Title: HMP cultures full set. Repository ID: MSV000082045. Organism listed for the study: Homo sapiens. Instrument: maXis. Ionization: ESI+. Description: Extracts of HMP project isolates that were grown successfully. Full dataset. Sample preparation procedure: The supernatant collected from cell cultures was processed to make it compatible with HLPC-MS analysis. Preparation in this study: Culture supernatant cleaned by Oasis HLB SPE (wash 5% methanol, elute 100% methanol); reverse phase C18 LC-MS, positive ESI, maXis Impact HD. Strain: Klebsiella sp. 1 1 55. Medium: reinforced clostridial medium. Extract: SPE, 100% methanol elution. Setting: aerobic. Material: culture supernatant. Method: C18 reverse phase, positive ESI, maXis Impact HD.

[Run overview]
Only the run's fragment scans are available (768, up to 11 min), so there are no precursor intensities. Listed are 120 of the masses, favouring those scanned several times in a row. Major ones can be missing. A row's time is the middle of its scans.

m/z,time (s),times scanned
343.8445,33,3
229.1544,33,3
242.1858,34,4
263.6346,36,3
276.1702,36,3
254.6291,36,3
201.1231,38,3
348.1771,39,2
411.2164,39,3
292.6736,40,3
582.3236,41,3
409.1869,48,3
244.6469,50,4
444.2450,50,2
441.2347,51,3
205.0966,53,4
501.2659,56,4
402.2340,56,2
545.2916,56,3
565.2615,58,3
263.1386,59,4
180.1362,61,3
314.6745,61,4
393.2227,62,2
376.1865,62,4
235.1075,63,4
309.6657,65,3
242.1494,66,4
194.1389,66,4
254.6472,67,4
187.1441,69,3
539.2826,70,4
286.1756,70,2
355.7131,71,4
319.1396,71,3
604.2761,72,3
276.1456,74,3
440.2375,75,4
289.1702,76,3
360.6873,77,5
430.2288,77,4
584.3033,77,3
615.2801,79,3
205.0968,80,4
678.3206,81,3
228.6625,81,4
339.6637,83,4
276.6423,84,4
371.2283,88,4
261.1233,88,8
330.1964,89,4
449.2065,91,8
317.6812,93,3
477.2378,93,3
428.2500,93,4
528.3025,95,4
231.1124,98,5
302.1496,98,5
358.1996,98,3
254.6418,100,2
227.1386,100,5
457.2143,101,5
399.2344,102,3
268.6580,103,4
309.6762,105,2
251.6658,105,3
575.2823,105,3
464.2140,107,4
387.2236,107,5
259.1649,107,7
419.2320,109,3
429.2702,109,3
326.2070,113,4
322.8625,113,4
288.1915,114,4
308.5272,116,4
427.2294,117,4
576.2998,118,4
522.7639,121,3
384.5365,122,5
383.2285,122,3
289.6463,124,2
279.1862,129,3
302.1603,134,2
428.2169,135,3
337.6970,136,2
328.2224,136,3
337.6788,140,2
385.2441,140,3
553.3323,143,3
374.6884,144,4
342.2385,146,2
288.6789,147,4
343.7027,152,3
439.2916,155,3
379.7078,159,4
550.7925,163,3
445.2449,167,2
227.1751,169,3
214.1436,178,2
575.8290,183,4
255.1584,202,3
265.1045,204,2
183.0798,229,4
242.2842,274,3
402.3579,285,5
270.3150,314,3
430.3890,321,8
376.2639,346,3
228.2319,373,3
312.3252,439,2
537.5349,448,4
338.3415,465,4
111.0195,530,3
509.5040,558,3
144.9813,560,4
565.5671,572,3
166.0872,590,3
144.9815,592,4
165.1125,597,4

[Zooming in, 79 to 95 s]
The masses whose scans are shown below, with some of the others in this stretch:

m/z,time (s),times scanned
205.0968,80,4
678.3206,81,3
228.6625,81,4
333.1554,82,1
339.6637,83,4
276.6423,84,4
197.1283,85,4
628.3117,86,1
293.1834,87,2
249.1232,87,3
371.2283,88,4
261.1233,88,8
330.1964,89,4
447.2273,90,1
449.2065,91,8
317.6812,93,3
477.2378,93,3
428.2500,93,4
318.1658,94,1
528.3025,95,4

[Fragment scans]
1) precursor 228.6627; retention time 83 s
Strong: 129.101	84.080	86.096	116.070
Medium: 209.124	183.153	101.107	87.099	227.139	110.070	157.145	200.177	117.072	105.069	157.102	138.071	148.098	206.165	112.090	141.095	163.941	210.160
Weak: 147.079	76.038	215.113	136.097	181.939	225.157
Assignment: Unassigned.

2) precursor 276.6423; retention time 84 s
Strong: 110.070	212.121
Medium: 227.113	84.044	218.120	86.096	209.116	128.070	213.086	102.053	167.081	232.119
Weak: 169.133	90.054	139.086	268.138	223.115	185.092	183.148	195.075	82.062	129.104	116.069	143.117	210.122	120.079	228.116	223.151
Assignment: No annotation.

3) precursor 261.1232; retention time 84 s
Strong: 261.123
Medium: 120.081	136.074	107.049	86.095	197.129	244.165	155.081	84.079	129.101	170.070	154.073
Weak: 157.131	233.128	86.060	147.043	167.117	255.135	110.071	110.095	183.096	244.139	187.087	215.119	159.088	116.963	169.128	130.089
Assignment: Mass differences fit CO to 233.128. Assigned ions: 107.049 C7H7O+, 86.095 C5H12N+. Likely cyclo(tyrosyl-prolyl), O=C1NC(Cc2ccc(O)cc2)C(=O)N2CCCC12 or a close isomer (C14H16N2O3, [M+H]+). Estimated probability 0.78.

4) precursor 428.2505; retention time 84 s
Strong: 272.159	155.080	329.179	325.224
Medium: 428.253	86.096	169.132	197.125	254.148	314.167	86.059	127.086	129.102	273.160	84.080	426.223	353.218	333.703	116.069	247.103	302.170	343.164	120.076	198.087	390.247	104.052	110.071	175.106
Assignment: Mass differences fit C2H5NO2 to 353.218. Assigned ions: 272.159 C12H22N3O4+, 155.080 C7H11N2O2+. Best ion formula, uncertain: C19H34N5O6+. Estimated probability 0.67.
Possible structures for C19H33N5O6 [M+H]+ (probability): CC(C)C(N)C(=O)N1CCCC1C(=O)NCC(=O)NC(C(=O)NCC(=O)O)C(C)C, p=43%; CC(C)C(NC(=O)CNC(=O)C1CCCN1C(=O)C(NC(=O)CN)C(C)C)C(=O)O, p=8%; none of these, p=49%

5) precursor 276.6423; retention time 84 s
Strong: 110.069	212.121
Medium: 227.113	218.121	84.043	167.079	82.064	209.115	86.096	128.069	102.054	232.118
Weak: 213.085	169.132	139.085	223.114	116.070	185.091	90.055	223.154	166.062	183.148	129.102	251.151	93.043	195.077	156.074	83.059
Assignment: Not annotated.

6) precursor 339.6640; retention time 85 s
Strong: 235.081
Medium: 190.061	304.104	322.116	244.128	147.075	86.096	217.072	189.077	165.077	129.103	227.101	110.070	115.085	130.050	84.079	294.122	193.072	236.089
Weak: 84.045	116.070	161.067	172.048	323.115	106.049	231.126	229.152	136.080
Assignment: Low-mass fragments fit 116.070 C5H10NO2+, 106.049 C3H8NO3+, 86.096 C5H12N+, 84.079 C5H10N+, 84.045 C4H6NO+.

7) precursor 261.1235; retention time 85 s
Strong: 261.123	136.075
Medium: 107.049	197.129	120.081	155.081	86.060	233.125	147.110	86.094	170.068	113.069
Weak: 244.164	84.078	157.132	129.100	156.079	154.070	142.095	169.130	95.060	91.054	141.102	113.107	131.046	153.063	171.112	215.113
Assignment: Assigned ions: 156.079 C11H10N+, 155.081 C7H11N2O2+, 136.075 C8H10NO+, 107.049 C7H7O+, 95.060 C5H7N2+, 86.060 C4H8NO+. [M+H]+ of C14H16N2O3; a weak lead is cyclo(tyrosyl-prolyl), O=C1NC(Cc2ccc(O)cc2)C(=O)N2CCCC12 or something close to it. Estimated probability 0.58.

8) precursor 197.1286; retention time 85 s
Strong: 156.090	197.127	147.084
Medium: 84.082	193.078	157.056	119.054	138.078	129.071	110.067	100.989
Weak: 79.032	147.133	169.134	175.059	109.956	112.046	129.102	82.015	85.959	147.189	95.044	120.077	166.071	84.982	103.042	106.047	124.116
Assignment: Best ion formula, uncertain: C10H17N2O2+. Possibly formed in the source.

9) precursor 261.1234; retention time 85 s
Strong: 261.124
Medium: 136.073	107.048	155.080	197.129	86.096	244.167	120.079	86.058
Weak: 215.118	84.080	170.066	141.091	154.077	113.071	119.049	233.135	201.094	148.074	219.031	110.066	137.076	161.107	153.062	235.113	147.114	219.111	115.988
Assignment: Mass differences fit C2H2O to 219.111, CH2O2 to 215.118. The ion is C14H17N2O3+. Estimated probability 0.98. Class: Carboxylic acids and derivatives. This scan alone may not settle the call.

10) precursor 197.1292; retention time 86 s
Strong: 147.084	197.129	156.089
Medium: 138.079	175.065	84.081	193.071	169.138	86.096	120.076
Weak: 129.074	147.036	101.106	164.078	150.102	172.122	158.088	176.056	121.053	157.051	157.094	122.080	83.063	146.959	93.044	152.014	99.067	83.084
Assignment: The ion is C10H17N2O2+. This scan alone may not settle the call.

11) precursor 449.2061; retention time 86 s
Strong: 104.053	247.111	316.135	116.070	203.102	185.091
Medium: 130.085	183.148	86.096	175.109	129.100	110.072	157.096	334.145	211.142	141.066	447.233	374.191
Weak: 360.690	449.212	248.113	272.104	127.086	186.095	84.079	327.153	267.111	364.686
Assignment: Fragment formulas: 247.111 C10H19N2O3S+, 203.102 C8H15N2O4+, 185.091 C8H13N2O3+, 130.085 C6H12NO2+, 116.070 C5H10NO2+, 104.053 C4H10NS+. Likely CSCCC(NC(=O)C(NC(=O)C(N)C(C)O)C(C)O)C(=O)N1CCCC1C(=O)O or a close isomer (C18H32N4O7S, [M+H]+). Estimated probability 0.76. Class: Carboxylic acids and derivatives.

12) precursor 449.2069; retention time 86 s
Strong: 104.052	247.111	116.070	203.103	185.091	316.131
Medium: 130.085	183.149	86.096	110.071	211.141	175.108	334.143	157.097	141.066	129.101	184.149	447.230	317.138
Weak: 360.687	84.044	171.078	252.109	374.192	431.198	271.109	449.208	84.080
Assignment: Assigned product ions: 247.111 C10H19N2O3S+, 116.070 C5H10NO2+, 104.052 C4H10NS+. Likely CSCCC(NC(=O)C(NC(=O)C(N)C(C)O)C(C)O)C(=O)N1CCCC1C(=O)O or a close isomer (C18H32N4O7S, [M+H]+). Estimated probability 0.75.

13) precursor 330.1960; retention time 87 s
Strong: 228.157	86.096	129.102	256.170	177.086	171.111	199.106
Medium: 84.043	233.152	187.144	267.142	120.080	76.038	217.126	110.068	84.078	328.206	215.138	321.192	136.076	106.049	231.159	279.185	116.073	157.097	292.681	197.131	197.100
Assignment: Low-mass fragments fit 106.049 C3H8NO3+, 86.096 C5H12N+, 76.038 C2H6NO2+.

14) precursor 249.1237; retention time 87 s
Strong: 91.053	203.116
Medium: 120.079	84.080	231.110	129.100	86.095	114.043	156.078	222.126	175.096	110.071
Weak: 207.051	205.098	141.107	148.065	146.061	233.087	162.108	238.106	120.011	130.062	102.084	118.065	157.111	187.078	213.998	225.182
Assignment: Assigned ions: 205.098 C11H13N2O2+, 203.116 C12H15N2O+, 118.065 C8H8N+, 91.053 C7H7+, 84.080 C5H10N+. Best ion formula, uncertain: C13H17N2O3+. Estimated probability 0.82.

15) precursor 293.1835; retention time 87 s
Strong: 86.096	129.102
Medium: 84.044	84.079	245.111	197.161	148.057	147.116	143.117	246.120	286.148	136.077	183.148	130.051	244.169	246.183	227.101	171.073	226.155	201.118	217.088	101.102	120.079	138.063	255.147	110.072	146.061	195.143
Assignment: Low-mass fragments fit 86.096 C5H12N+, 84.079 C5H10N+, 84.044 C4H6NO+.

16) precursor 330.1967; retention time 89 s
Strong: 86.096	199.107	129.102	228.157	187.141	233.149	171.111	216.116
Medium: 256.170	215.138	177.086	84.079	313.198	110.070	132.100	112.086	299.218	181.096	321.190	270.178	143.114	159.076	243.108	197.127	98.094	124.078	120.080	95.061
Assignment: Low-mass fragments fit 86.096 C5H12N+.

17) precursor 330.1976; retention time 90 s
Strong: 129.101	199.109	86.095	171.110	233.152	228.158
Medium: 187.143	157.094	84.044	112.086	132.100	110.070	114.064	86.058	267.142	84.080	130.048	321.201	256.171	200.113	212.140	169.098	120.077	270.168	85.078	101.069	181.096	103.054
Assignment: Low-mass fragments fit 103.054 C8H7+, 86.095 C5H12N+, 84.080 C5H10N+.

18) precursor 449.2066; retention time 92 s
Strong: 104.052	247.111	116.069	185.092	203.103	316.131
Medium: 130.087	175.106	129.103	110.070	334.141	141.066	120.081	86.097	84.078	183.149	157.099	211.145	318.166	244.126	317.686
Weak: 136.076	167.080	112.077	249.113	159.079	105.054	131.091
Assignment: Fragment formulas: 247.111 C10H19N2O3S+, 104.052 C4H10NS+. [M+H]+ of C18H32N4O7S; a weak lead is CSCCC(NC(=O)C(NC(=O)C(N)C(C)O)C(C)O)C(=O)N1CCCC1C(=O)O or something close to it. Estimated probability 0.54. Class: Carboxylic acids and derivatives.

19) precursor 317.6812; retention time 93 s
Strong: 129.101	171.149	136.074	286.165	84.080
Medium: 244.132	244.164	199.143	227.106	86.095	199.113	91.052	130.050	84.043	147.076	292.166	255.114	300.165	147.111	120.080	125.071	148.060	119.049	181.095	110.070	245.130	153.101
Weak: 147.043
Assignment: Low-mass fragments fit 86.095 C5H12N+, 84.080 C5H10N+.

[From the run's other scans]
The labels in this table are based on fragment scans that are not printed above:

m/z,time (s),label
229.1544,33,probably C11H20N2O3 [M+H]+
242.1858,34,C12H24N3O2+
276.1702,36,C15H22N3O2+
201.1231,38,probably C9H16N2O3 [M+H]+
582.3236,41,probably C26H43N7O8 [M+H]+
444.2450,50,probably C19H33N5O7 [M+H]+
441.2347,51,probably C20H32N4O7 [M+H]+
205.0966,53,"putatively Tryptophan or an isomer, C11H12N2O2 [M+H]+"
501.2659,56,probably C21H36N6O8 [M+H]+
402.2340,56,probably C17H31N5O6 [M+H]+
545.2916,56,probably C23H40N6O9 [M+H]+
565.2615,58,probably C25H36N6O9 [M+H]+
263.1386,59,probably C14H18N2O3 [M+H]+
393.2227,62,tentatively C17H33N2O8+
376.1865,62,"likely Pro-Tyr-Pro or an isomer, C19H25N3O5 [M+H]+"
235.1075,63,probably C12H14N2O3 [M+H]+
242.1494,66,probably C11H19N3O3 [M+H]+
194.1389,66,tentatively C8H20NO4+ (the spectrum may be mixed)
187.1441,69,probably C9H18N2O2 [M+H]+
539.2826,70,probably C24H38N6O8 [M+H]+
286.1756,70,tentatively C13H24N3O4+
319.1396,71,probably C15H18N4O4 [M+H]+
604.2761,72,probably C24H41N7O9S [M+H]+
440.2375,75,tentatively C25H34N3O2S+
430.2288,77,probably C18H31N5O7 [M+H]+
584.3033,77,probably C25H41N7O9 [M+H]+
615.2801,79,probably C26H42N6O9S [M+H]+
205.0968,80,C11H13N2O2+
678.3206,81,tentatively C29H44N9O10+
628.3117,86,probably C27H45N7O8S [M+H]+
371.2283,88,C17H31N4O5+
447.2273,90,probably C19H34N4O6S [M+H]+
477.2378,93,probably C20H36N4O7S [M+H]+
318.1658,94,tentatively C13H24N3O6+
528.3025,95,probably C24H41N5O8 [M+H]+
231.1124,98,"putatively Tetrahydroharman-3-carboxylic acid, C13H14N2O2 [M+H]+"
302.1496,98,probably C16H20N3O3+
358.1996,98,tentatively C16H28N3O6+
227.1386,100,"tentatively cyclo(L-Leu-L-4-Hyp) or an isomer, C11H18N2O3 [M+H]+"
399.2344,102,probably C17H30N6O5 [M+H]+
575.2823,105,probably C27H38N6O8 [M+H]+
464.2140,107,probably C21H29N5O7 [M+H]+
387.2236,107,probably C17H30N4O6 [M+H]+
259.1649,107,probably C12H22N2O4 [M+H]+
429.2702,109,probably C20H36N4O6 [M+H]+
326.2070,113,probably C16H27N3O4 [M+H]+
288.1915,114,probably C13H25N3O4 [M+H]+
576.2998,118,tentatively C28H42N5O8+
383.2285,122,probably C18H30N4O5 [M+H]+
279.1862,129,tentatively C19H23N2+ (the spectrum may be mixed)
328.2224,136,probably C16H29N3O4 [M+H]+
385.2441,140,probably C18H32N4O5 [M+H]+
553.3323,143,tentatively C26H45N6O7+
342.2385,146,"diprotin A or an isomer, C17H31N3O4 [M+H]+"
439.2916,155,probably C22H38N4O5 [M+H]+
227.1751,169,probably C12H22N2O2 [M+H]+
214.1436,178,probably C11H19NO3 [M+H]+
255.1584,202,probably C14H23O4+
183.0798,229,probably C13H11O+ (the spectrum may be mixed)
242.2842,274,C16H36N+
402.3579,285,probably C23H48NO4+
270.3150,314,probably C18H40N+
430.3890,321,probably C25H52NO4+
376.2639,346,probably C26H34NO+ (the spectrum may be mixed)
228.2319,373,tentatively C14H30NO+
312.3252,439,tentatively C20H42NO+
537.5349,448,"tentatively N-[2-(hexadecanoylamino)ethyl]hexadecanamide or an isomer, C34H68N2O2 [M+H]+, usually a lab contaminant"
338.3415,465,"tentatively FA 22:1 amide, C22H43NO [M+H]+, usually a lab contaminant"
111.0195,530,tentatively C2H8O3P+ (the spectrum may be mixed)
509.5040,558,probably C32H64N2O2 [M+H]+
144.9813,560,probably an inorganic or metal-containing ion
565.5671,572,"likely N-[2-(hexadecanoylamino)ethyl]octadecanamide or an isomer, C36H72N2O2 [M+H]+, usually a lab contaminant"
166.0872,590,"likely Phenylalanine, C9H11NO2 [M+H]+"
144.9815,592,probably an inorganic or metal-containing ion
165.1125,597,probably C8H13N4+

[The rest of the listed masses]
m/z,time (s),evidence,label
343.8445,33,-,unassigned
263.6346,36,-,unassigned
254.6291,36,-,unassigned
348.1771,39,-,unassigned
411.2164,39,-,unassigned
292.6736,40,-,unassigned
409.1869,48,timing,probably [2M+H]+ of the molecule that gives 205.0966 (putatively Tryptophan or an isomer)
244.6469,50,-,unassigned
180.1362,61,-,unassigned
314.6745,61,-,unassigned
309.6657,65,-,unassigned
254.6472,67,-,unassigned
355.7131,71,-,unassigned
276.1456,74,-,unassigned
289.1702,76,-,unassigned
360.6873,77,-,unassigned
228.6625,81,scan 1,unassigned
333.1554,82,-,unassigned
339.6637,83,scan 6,unassigned
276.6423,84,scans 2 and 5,unassigned
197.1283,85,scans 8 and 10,tentatively C10H17N2O2+
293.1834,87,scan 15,unassigned
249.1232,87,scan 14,tentatively C13H17N2O3+
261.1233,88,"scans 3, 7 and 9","likely cyclo(tyrosyl-prolyl) or an isomer, C14H16N2O3 [M+H]+"
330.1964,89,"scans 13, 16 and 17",unassigned
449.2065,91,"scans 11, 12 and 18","likely CSCCC(NC(=O)C(NC(=O)C(N)C(C)O)C(C)O)C(=O)N1CCCC1C(=O)O or an isomer, C18H32N4O7S [M+H]+"
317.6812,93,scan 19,unassigned
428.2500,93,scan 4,tentatively C19H34N5O6+
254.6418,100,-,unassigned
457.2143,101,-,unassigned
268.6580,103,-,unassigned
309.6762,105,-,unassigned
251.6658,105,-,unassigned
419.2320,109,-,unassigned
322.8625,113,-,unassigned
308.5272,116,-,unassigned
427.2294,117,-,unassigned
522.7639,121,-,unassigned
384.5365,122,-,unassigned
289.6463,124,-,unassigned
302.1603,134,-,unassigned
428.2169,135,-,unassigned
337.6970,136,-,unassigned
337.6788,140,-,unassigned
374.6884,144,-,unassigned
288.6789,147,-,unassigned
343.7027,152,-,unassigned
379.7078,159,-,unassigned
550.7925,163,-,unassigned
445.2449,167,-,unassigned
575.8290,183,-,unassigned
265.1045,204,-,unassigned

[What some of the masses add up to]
- At 53 s, 2 masses probably come from one molecule, putatively Tryptophan or an isomer (C11H12N2O2): 205.0966 [M+H]+ and 409.1869 [2M+H]+.